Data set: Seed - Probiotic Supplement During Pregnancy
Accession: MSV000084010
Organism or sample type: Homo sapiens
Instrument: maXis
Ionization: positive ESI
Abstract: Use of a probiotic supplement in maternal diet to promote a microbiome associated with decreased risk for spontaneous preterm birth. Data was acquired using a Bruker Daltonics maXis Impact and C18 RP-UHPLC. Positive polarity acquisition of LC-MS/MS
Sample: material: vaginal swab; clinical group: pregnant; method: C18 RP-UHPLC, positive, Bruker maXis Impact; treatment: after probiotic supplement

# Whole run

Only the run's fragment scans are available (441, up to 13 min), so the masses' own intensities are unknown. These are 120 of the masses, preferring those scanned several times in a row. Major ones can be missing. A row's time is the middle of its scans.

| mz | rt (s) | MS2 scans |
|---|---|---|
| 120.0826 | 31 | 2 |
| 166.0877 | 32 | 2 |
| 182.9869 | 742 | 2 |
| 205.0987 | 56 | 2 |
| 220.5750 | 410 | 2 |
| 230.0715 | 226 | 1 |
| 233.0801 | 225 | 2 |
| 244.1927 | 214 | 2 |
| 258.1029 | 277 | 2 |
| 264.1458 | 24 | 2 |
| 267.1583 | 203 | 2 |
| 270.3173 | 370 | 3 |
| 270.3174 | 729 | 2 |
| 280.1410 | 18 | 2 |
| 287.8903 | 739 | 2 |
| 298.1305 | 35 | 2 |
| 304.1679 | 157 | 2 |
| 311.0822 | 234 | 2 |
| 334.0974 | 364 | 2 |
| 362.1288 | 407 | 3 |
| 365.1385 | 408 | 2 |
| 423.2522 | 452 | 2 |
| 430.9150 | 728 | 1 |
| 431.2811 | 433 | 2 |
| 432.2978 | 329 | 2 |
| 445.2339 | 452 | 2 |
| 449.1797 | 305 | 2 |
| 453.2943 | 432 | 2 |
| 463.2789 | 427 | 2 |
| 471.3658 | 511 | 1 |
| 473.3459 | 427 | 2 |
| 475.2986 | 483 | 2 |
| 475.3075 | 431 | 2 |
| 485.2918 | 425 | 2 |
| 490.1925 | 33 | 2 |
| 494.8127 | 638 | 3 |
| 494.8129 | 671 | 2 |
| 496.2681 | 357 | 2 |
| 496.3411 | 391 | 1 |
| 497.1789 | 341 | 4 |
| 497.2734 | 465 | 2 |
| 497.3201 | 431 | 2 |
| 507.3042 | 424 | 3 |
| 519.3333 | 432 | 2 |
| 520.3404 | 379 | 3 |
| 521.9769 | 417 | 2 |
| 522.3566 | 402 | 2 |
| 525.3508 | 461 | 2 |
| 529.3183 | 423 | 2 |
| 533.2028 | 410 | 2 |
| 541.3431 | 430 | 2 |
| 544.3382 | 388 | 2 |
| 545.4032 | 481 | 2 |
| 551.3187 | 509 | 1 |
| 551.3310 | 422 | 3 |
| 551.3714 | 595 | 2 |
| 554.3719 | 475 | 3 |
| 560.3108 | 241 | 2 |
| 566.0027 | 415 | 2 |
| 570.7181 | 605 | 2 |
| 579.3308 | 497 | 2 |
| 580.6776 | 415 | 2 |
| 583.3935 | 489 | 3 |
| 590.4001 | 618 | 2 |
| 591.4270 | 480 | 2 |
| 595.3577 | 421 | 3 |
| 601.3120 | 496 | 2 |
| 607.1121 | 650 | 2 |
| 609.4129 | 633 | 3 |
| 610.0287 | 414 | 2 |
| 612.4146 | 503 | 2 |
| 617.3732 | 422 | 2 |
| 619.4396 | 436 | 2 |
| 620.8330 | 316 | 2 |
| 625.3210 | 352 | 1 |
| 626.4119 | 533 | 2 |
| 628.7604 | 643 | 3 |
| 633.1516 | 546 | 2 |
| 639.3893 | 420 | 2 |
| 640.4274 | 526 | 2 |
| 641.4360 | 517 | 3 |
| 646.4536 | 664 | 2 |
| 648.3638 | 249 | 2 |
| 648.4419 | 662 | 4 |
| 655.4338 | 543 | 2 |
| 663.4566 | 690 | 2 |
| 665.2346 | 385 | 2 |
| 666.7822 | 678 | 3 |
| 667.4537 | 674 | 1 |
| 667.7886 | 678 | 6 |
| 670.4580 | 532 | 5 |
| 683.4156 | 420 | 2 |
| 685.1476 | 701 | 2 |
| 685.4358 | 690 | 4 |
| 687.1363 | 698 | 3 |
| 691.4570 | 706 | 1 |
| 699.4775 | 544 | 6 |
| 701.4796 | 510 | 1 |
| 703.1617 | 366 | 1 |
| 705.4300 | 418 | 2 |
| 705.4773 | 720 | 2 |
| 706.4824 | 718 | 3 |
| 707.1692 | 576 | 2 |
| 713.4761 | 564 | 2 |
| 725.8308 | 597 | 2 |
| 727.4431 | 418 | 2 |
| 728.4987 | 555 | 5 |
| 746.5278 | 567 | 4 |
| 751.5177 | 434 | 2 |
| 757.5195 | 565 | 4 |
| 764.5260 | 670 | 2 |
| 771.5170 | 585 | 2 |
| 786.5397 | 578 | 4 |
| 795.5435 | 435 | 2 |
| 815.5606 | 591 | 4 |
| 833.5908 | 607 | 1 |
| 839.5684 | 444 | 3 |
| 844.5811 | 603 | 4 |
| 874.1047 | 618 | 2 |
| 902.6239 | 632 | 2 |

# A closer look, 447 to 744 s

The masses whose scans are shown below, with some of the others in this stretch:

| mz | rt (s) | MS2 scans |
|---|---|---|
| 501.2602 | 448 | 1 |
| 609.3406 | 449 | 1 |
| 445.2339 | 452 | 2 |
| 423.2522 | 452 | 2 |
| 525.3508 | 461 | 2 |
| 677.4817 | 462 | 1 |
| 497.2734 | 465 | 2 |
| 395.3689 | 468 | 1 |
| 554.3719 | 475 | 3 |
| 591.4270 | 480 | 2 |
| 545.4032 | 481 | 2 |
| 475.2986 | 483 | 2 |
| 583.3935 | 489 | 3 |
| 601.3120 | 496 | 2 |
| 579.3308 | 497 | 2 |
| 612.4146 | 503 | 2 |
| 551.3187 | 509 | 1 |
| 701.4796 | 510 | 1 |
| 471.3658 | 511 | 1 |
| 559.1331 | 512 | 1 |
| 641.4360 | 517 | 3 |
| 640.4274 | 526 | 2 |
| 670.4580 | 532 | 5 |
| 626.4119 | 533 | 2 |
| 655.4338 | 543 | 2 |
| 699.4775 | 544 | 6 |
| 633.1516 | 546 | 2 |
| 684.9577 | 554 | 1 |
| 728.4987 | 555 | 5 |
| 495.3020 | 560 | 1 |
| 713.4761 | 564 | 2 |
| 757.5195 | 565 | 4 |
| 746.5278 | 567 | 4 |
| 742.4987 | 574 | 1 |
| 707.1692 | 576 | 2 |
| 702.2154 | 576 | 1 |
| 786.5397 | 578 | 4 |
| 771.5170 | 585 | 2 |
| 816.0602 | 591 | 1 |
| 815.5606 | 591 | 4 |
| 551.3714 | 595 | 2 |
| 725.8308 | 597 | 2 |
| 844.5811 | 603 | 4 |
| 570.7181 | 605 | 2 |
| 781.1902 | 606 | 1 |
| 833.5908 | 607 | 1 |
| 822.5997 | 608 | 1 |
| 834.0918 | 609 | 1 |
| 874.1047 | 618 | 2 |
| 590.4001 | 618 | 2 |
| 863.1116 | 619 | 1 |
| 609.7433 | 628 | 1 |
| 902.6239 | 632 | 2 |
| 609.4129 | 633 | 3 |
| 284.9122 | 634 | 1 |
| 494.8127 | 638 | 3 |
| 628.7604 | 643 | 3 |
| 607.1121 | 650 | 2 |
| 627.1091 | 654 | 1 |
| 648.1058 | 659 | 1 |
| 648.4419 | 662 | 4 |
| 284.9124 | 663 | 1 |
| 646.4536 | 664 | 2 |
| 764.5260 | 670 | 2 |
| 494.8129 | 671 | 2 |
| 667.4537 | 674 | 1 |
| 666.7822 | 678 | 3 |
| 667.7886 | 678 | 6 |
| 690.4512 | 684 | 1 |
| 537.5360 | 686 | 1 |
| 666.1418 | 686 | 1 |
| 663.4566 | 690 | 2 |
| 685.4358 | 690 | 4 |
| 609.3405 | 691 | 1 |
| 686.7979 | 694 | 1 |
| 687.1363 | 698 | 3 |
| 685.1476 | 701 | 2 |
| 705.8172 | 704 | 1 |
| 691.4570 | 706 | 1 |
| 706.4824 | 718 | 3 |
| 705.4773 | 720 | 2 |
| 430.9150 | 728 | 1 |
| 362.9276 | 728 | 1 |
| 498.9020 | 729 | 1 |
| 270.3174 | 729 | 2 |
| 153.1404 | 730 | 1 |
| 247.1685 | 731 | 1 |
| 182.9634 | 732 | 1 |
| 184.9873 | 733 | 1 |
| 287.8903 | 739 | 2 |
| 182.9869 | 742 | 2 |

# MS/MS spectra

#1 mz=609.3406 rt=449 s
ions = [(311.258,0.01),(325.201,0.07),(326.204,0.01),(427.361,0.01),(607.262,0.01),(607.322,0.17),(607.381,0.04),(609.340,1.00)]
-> Ion formula probably C34H50NaO8+.

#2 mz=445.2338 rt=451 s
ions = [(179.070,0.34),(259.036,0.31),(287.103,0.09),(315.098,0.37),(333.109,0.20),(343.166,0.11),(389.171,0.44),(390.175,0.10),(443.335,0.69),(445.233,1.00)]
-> Ion formula probably C20H39NaO7P+.
Assigned peaks: 259.036 C8H13NaO6P+; 287.103 C11H21NaO5P+; 315.098 C12H21NaO6P+; 333.109 C12H23NaO7P+; 389.171 C16H31NaO7P+ (loss of C4H8); 445.233 C20H39NaO7P+ precursor

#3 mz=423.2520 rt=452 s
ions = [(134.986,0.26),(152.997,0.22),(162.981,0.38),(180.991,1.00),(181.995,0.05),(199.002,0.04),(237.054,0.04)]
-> [M+H]+ of C20H39O7P; best candidate, uncertain: dibutyl 2-dibutoxyphosphorylbutanedioate, CCCCOC(=O)CC(C(=O)OCCCC)P(=O)(OCCCC)OCCCC. Class: Organic phosphonic acids and derivatives.
Candidates for C20H39O7P [M+H]+, with the chance of each: dibutyl 2-dibutoxyphosphorylbutanedioate, CCCCOC(=O)CC(C(=O)OCCCC)P(=O)(OCCCC)OCCCC: 0.64; not listed: 0.36
Assigned peaks: 134.986 C3H4O4P+; 152.997 C3H6O5P+; 162.981 C4H4O5P+; 180.991 C4H6O6P+

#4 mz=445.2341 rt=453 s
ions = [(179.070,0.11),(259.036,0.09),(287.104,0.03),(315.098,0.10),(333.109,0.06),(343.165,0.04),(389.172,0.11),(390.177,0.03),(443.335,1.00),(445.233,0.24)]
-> Comes out with scan 3, and together they fit one molecule, C20H39O7P, as [M+H]+ there and [M+Na]+ here. The ion is then C20H39NaO7P+.

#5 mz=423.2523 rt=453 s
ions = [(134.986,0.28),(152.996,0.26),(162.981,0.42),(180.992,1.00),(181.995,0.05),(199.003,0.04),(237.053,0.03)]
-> [M+H]+ of C20H39O7P; best candidate, uncertain: dibutyl 2-dibutoxyphosphorylbutanedioate, CCCCOC(=O)CC(C(=O)OCCCC)P(=O)(OCCCC)OCCCC. Class: Organic phosphonic acids and derivatives.
Candidates for C20H39O7P [M+H]+, with the chance of each: dibutyl 2-dibutoxyphosphorylbutanedioate, CCCCOC(=O)CC(C(=O)OCCCC)P(=O)(OCCCC)OCCCC: 0.64; not listed: 0.36
Assigned peaks: 134.986 C3H4O4P+; 152.996 C3H6O5P+; 162.981 C4H4O5P+; 180.992 C4H6O6P+

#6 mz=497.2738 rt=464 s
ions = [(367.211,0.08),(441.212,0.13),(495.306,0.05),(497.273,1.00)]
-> [M+Na]+ of C28H42O4S; best candidate, uncertain: Lunacalcipol, C=C1C(=CC=C2CCCC3(C)C(C(C)CC=CS(=O)(=O)C(C)(C)C)=CCC23)CC(O)CC1O. A better scan would help confirm this.
Candidates for C28H42O4S [M+Na]+, with the chance of each: Lunacalcipol, C=C1C(=CC=C2CCCC3(C)C(C(C)CC=CS(=O)(=O)C(C)(C)C)=CCC23)CC(O)CC1O: 0.54; not listed: 0.46
Assigned peaks: 441.212 C24H34NaO4S+ (loss of C4H8); 497.273 C28H42NaO4S+ precursor

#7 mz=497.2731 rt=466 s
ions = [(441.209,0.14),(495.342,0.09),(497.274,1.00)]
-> [M+Na]+ of C28H42O4S; best candidate, uncertain: Lunacalcipol, C=C1C(=CC=C2CCCC3(C)C(C(C)CC=CS(=O)(=O)C(C)(C)C)=CCC23)CC(O)CC1O. A better scan would help confirm this.
Candidates for C28H42O4S [M+Na]+, with the chance of each: Lunacalcipol, C=C1C(=CC=C2CCCC3(C)C(C(C)CC=CS(=O)(=O)C(C)(C)C)=CCC23)CC(O)CC1O: 0.54; not listed: 0.46
Assigned peaks: 441.209 C24H34NaO4S+ (loss of C4H8); 497.274 C28H42NaO4S+ precursor

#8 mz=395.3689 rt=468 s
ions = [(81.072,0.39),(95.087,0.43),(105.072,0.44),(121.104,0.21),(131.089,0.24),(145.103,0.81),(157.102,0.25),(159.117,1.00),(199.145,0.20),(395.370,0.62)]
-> Ion formula probably C29H47+.
Assigned peaks: 95.087 C7H11+; 105.072 C8H9+; 157.102 C12H13+; 159.117 C12H15+; 395.370 C29H47+ precursor

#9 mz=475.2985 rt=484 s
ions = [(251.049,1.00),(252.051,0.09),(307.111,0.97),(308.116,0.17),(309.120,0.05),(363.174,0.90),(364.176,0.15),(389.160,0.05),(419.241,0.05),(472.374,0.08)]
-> Ion C28H44O4P+, likely [M+H]+ of C28H43O4P; structure open. Class: Organic phosphoric acids and derivatives.
Assigned peaks: 307.111 C16H20O4P+; 363.174 C20H28O4P+

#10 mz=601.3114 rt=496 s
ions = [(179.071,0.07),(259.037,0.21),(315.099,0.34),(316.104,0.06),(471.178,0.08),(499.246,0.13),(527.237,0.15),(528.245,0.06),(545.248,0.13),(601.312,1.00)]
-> Ion C28H51NaO10P+, likely [M+Na]+ of C28H51O10P; structure open.
Assigned peaks: 179.071 C10H11O3+; 471.178 C20H33NaO9P+; 527.237 C24H41NaO9P+ (loss of C4H10O); 545.248 C24H43NaO10P+ (loss of C4H8); 601.312 C28H51NaO10P+ precursor

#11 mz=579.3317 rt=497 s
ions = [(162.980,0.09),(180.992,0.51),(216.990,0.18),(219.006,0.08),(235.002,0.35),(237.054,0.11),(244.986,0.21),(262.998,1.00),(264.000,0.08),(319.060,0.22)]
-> Comes out with scan 10, and the two masses fit one molecule, C28H51O10P, as [M+Na]+ there and [M+H]+ here. The ion is then C28H52O10P+.

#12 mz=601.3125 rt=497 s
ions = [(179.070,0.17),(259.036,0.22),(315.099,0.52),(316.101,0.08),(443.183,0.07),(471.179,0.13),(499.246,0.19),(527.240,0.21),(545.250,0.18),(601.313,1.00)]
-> Ion C28H51NaO10P+, likely [M+Na]+ of C28H51O10P; structure open. A better scan would help confirm this.
Assigned peaks: 443.183 C19H33NaO8P+; 471.179 C20H33NaO9P+; 527.240 C24H41NaO9P+ (loss of C4H10O); 545.250 C24H43NaO10P+ (loss of C4H8); 601.313 C28H51NaO10P+ precursor

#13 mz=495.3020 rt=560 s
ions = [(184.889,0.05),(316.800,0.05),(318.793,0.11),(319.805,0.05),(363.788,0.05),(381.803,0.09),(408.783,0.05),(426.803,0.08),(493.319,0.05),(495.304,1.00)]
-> Ion formula C29H45NaO3P+; adduct and structure open. Another ion of the same compound would help confirm this.

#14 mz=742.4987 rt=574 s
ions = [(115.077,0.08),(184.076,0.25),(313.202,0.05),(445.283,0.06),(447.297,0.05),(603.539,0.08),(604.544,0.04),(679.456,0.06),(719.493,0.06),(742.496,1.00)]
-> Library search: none. Candidate ion formulas, none certain: C40H73NO9P+, score 0.13. By mass alone: 115.077 C6H11O2+.

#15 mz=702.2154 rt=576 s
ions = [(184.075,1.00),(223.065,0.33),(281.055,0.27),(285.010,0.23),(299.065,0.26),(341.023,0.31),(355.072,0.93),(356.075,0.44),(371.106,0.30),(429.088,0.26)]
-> Likely siloxane background ion.

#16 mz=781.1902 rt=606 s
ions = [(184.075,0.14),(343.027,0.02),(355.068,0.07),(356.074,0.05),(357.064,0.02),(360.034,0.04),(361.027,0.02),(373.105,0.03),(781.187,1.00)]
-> Likely siloxane background ion. A better scan would help confirm this.

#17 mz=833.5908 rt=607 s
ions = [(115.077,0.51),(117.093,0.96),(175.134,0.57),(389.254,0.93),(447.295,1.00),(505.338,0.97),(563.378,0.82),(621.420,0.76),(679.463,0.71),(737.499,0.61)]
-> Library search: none. Formula: undetermined. By mass alone: 117.093 C6H13O2+, 115.077 C6H11O2+.

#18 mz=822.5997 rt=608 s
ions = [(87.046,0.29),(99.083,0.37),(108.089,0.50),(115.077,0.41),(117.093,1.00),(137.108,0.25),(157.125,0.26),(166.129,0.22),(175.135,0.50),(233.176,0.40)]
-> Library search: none. Formula: undetermined. By mass alone: 137.108 C8H13N2+, 115.077 C6H11O2+, 87.046 C4H7O2+.

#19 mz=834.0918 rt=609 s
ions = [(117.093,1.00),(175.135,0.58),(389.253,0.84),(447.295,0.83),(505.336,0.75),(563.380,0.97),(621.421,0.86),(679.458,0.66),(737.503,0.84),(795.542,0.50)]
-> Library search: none. Formula: undetermined. By mass alone: 117.093 C6H13O2+.

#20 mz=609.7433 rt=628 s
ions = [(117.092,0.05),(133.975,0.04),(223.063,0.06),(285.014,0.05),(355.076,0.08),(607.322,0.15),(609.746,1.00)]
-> Likely siloxane background ion. A better scan would help confirm this.

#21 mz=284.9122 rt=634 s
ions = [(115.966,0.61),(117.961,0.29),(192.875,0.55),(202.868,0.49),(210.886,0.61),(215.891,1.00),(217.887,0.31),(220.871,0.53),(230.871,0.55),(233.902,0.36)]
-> Likely inorganic or metal-containing ion.

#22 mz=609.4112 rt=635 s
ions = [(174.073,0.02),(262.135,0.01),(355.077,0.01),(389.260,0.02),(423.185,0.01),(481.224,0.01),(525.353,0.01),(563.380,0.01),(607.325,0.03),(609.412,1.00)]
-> Likely siloxane background ion. A better scan would help confirm this.

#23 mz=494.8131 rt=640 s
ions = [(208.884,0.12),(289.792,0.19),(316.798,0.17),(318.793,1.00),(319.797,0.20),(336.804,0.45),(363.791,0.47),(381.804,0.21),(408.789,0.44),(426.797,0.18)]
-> Likely inorganic or metal-containing ion.

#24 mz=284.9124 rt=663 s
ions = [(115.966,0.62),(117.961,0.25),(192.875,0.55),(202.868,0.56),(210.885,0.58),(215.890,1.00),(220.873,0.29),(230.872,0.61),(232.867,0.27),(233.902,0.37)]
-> Likely inorganic or metal-containing ion.

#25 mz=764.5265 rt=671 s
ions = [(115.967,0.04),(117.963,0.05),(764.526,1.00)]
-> Ion formula probably C43H75NO8P+. A better scan would help confirm this.

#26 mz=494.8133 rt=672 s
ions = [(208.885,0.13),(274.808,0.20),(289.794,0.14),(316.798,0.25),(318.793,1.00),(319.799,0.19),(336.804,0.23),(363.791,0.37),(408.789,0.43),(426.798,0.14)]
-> Likely inorganic or metal-containing ion.

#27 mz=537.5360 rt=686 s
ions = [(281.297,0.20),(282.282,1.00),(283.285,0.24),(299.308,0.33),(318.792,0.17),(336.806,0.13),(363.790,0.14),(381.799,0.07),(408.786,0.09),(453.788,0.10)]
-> Tentatively N-[2-(hexadecanoylamino)ethyl]hexadecanamide, CCCCCCCCCCCCCCCC(=O)NCCNC(=O)CCCCCCCCCCCCCCC or a related isomer (C34H68N2O2, [M+H]+). Class: Fatty Acyls. A better scan would help confirm this.
Assigned peaks: 281.297 C18H37N2+; 282.282 C18H36NO+; 299.308 C18H39N2O+

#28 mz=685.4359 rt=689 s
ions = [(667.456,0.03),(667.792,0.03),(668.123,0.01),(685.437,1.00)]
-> Ion formula probably C42H63NaO4P+. Another ion of the same compound would help confirm this.

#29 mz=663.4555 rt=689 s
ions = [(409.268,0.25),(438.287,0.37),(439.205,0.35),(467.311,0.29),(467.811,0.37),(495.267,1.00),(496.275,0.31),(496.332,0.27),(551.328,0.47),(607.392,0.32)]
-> [M+H]+ of C42H63O4P; best candidate, uncertain: Tris(2,4-di-tert-butylphenyl)phosphate, CC(C)(C)c1ccc(OP(=O)(Oc2ccc(C(C)(C)C)cc2C(C)(C)C)Oc2ccc(C(C)(C)C)cc2C(C)(C)C)c(C(C)(C)C)c1.
Candidates for C42H63O4P [M+H]+, with the chance of each: Tris(2,4-di-tert-butylphenyl)phosphate, CC(C)(C)c1ccc(OP(=O)(Oc2ccc(C(C)(C)C)cc2C(C)(C)C)Oc2ccc(C(C)(C)C)cc2C(C)(C)C)c(C(C)(C)C)c1: 0.55; tris(2,6-ditert-butylphenyl) phosphate, CC(C)(C)c1cccc(C(C)(C)C)c1OP(=O)(Oc1c(C(C)(C)C)cccc1C(C)(C)C)Oc1c(C(C)(C)C)cccc1C(C)(C)C: 0.06; tris(3,5-ditert-butylphenyl) phosphate, CC(C)(C)c1cc(OP(=O)(Oc2cc(C(C)(C)C)cc(C(C)(C)C)c2)Oc2cc(C(C)(C)C)cc(C(C)(C)C)c2)cc(C(C)(C)C)c1: 0.04; tris(3,4-ditert-butylphenyl) phosphate, CC(C)(C)c1ccc(OP(=O)(Oc2ccc(C(C)(C)C)c(C(C)(C)C)c2)Oc2ccc(C(C)(C)C)c(C(C)(C)C)c2)cc1C(C)(C)C: 0.04; not listed: 0.31
Assigned peaks: 439.205 C26H32O4P+; 495.267 C30H40O4P+; 551.328 C34H48O4P+; 607.392 C38H56O4P+ (loss of C4H8)

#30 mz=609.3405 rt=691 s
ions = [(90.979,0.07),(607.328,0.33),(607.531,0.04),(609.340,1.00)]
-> Ion formula probably C34H50NaO8+. A better scan would help confirm this.

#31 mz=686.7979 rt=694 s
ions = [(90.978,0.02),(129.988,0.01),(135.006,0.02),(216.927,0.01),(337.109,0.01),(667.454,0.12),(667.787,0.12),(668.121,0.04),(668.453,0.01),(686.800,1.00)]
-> Likely inorganic or metal-containing ion. A better scan would help confirm this.

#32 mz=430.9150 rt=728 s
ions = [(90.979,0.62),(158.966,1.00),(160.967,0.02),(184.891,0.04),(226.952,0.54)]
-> Likely salt cluster ion.

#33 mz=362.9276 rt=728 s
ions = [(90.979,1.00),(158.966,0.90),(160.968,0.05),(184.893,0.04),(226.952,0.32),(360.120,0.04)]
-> Likely salt cluster ion.

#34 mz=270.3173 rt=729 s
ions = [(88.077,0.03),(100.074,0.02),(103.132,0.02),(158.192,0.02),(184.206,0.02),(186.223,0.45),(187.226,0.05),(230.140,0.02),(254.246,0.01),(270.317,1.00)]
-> Ion formula C18H40N+; adduct and structure open. Class: Organonitrogen compounds. A better scan would help confirm this.
Assigned peaks: 184.206 C12H26N+ (loss of C6H14); 186.223 C12H28N+ (loss of C6H12); 270.317 C18H40N+ precursor

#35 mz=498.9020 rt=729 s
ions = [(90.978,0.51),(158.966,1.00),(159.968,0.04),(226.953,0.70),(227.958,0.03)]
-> Likely salt cluster ion.

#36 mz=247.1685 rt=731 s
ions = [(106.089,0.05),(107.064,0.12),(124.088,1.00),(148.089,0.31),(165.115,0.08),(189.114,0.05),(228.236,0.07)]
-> Ion formula probably C12H19N6+.
Assigned peaks: 124.088 C6H10N3+; 148.089 C8H10N3+ (loss of C4H9N3); 165.115 C8H13N4+ (loss of C4H6N2); 189.114 C10H13N4+ (loss of C2H6N2)

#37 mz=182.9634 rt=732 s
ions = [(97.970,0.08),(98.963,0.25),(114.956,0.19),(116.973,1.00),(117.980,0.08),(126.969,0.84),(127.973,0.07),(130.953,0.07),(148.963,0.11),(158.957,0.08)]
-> Likely inorganic or metal-containing ion.

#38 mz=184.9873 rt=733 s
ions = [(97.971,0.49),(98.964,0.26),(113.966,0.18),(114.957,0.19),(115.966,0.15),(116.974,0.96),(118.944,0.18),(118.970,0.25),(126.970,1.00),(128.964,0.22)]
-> Likely inorganic or metal-containing ion.

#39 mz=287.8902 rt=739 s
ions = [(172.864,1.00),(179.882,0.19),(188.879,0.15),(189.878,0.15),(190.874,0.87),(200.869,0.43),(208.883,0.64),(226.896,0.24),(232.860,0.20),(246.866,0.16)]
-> Likely inorganic or metal-containing ion.

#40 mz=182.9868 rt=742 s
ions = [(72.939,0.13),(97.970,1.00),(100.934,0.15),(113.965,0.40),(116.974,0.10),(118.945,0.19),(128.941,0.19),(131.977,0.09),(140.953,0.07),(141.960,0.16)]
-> Likely inorganic or metal-containing ion.

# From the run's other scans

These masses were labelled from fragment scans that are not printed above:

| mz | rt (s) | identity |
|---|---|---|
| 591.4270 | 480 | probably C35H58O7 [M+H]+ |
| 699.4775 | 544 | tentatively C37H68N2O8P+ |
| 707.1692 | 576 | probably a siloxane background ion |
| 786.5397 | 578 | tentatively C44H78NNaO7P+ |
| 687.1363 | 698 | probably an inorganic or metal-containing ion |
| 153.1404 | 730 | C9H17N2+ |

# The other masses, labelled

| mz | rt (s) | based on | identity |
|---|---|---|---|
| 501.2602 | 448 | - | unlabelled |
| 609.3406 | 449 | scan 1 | tentatively C34H50NaO8+ |
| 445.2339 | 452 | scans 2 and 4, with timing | probably [M+Na]+ of the molecule that gives 423.2522 (tentatively dibutyl 2-dibutoxyphosphorylbutanedioate), usually a lab contaminant |
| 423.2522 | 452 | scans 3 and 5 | tentatively dibutyl 2-dibutoxyphosphorylbutanedioate, C20H39O7P [M+H]+, usually a lab contaminant |
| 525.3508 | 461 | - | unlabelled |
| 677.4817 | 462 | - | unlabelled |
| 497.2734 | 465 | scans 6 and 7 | tentatively Lunacalcipol, C28H42O4S [M+Na]+ |
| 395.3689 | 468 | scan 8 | tentatively C29H47+ |
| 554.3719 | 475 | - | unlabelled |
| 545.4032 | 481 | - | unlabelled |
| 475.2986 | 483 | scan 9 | probably C28H43O4P [M+H]+ |
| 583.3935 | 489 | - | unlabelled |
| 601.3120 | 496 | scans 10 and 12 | probably C28H51O10P [M+Na]+ |
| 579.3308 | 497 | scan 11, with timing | probably [M+H]+ of the molecule that gives 601.3120 (C28H51O10P) |
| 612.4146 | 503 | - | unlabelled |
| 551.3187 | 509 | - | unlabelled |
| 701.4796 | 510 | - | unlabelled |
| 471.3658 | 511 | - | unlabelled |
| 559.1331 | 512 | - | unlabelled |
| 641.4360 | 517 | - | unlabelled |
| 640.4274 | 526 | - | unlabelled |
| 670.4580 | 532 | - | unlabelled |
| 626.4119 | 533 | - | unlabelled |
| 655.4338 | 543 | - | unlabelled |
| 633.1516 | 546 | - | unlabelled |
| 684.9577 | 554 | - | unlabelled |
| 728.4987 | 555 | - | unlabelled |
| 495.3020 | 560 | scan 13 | probably C29H45NaO3P+ |
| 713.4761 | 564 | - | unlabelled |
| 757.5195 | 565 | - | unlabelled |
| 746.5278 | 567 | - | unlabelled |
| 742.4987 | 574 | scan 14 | unlabelled |
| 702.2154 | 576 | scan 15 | probably a siloxane background ion |
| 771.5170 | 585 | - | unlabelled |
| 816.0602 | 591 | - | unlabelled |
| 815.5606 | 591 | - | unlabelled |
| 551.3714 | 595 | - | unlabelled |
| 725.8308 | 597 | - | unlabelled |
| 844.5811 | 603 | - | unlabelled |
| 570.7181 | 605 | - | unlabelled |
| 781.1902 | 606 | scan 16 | probably a siloxane background ion |
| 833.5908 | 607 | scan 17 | unlabelled |
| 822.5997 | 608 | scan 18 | unlabelled |
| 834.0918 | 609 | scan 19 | unlabelled |
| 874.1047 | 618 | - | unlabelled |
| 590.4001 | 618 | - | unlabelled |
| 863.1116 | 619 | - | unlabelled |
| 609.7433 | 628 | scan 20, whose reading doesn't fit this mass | unlabelled |
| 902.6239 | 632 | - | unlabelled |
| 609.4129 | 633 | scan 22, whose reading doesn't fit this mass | unlabelled |
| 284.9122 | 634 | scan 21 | probably an inorganic or metal-containing ion |
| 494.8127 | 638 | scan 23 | probably an inorganic or metal-containing ion |
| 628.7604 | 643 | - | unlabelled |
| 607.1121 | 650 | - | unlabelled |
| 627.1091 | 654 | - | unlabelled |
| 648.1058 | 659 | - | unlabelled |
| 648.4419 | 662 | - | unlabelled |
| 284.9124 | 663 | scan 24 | probably an inorganic or metal-containing ion |
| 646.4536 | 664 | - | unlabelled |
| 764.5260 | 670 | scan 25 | tentatively C43H75NO8P+ |
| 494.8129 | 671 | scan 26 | probably an inorganic or metal-containing ion |
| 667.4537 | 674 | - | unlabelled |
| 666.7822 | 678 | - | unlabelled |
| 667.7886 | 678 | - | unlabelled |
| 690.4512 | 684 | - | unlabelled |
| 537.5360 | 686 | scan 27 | tentatively N-[2-(hexadecanoylamino)ethyl]hexadecanamide or an isomer, C34H68N2O2 [M+H]+, usually a lab contaminant |
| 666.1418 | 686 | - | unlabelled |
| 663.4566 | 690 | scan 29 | tentatively Tris(2,4-di-tert-butylphenyl)phosphate, C42H63O4P [M+H]+, usually a lab contaminant |
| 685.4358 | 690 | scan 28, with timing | probably [M+Na]+ of the molecule that gives 663.4566 (tentatively Tris(2,4-di-tert-butylphenyl)phosphate), usually a lab contaminant |
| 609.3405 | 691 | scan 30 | tentatively C34H50NaO8+ |
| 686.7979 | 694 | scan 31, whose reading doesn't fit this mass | unlabelled |
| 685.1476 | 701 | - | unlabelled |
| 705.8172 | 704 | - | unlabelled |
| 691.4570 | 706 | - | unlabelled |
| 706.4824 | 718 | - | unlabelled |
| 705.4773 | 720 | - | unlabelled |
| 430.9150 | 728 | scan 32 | probably a salt cluster ion |
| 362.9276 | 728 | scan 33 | probably a salt cluster ion |
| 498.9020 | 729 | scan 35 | probably a salt cluster ion |
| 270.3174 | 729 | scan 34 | probably C18H40N+ |
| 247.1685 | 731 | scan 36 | tentatively C12H19N6+ |
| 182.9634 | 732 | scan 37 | probably an inorganic or metal-containing ion |
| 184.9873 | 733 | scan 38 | probably an inorganic or metal-containing ion |
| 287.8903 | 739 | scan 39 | probably an inorganic or metal-containing ion |
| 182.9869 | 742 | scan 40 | probably an inorganic or metal-containing ion |

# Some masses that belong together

- At 452 s, 2 masses probably come from one molecule, tentatively dibutyl 2-dibutoxyphosphorylbutanedioate (C20H39O7P), usually a lab contaminant: 423.2522 [M+H]+ and 445.2339 [M+Na]+.
- At 496 s, 2 masses probably come from one molecule, C28H51O10P: 601.3120 [M+Na]+ and 579.3308 [M+H]+.
- At 690 s, 2 masses probably come from one molecule, tentatively Tris(2,4-di-tert-butylphenyl)phosphate (C42H63O4P), usually a lab contaminant: 663.4566 [M+H]+ and 685.4358 [M+Na]+.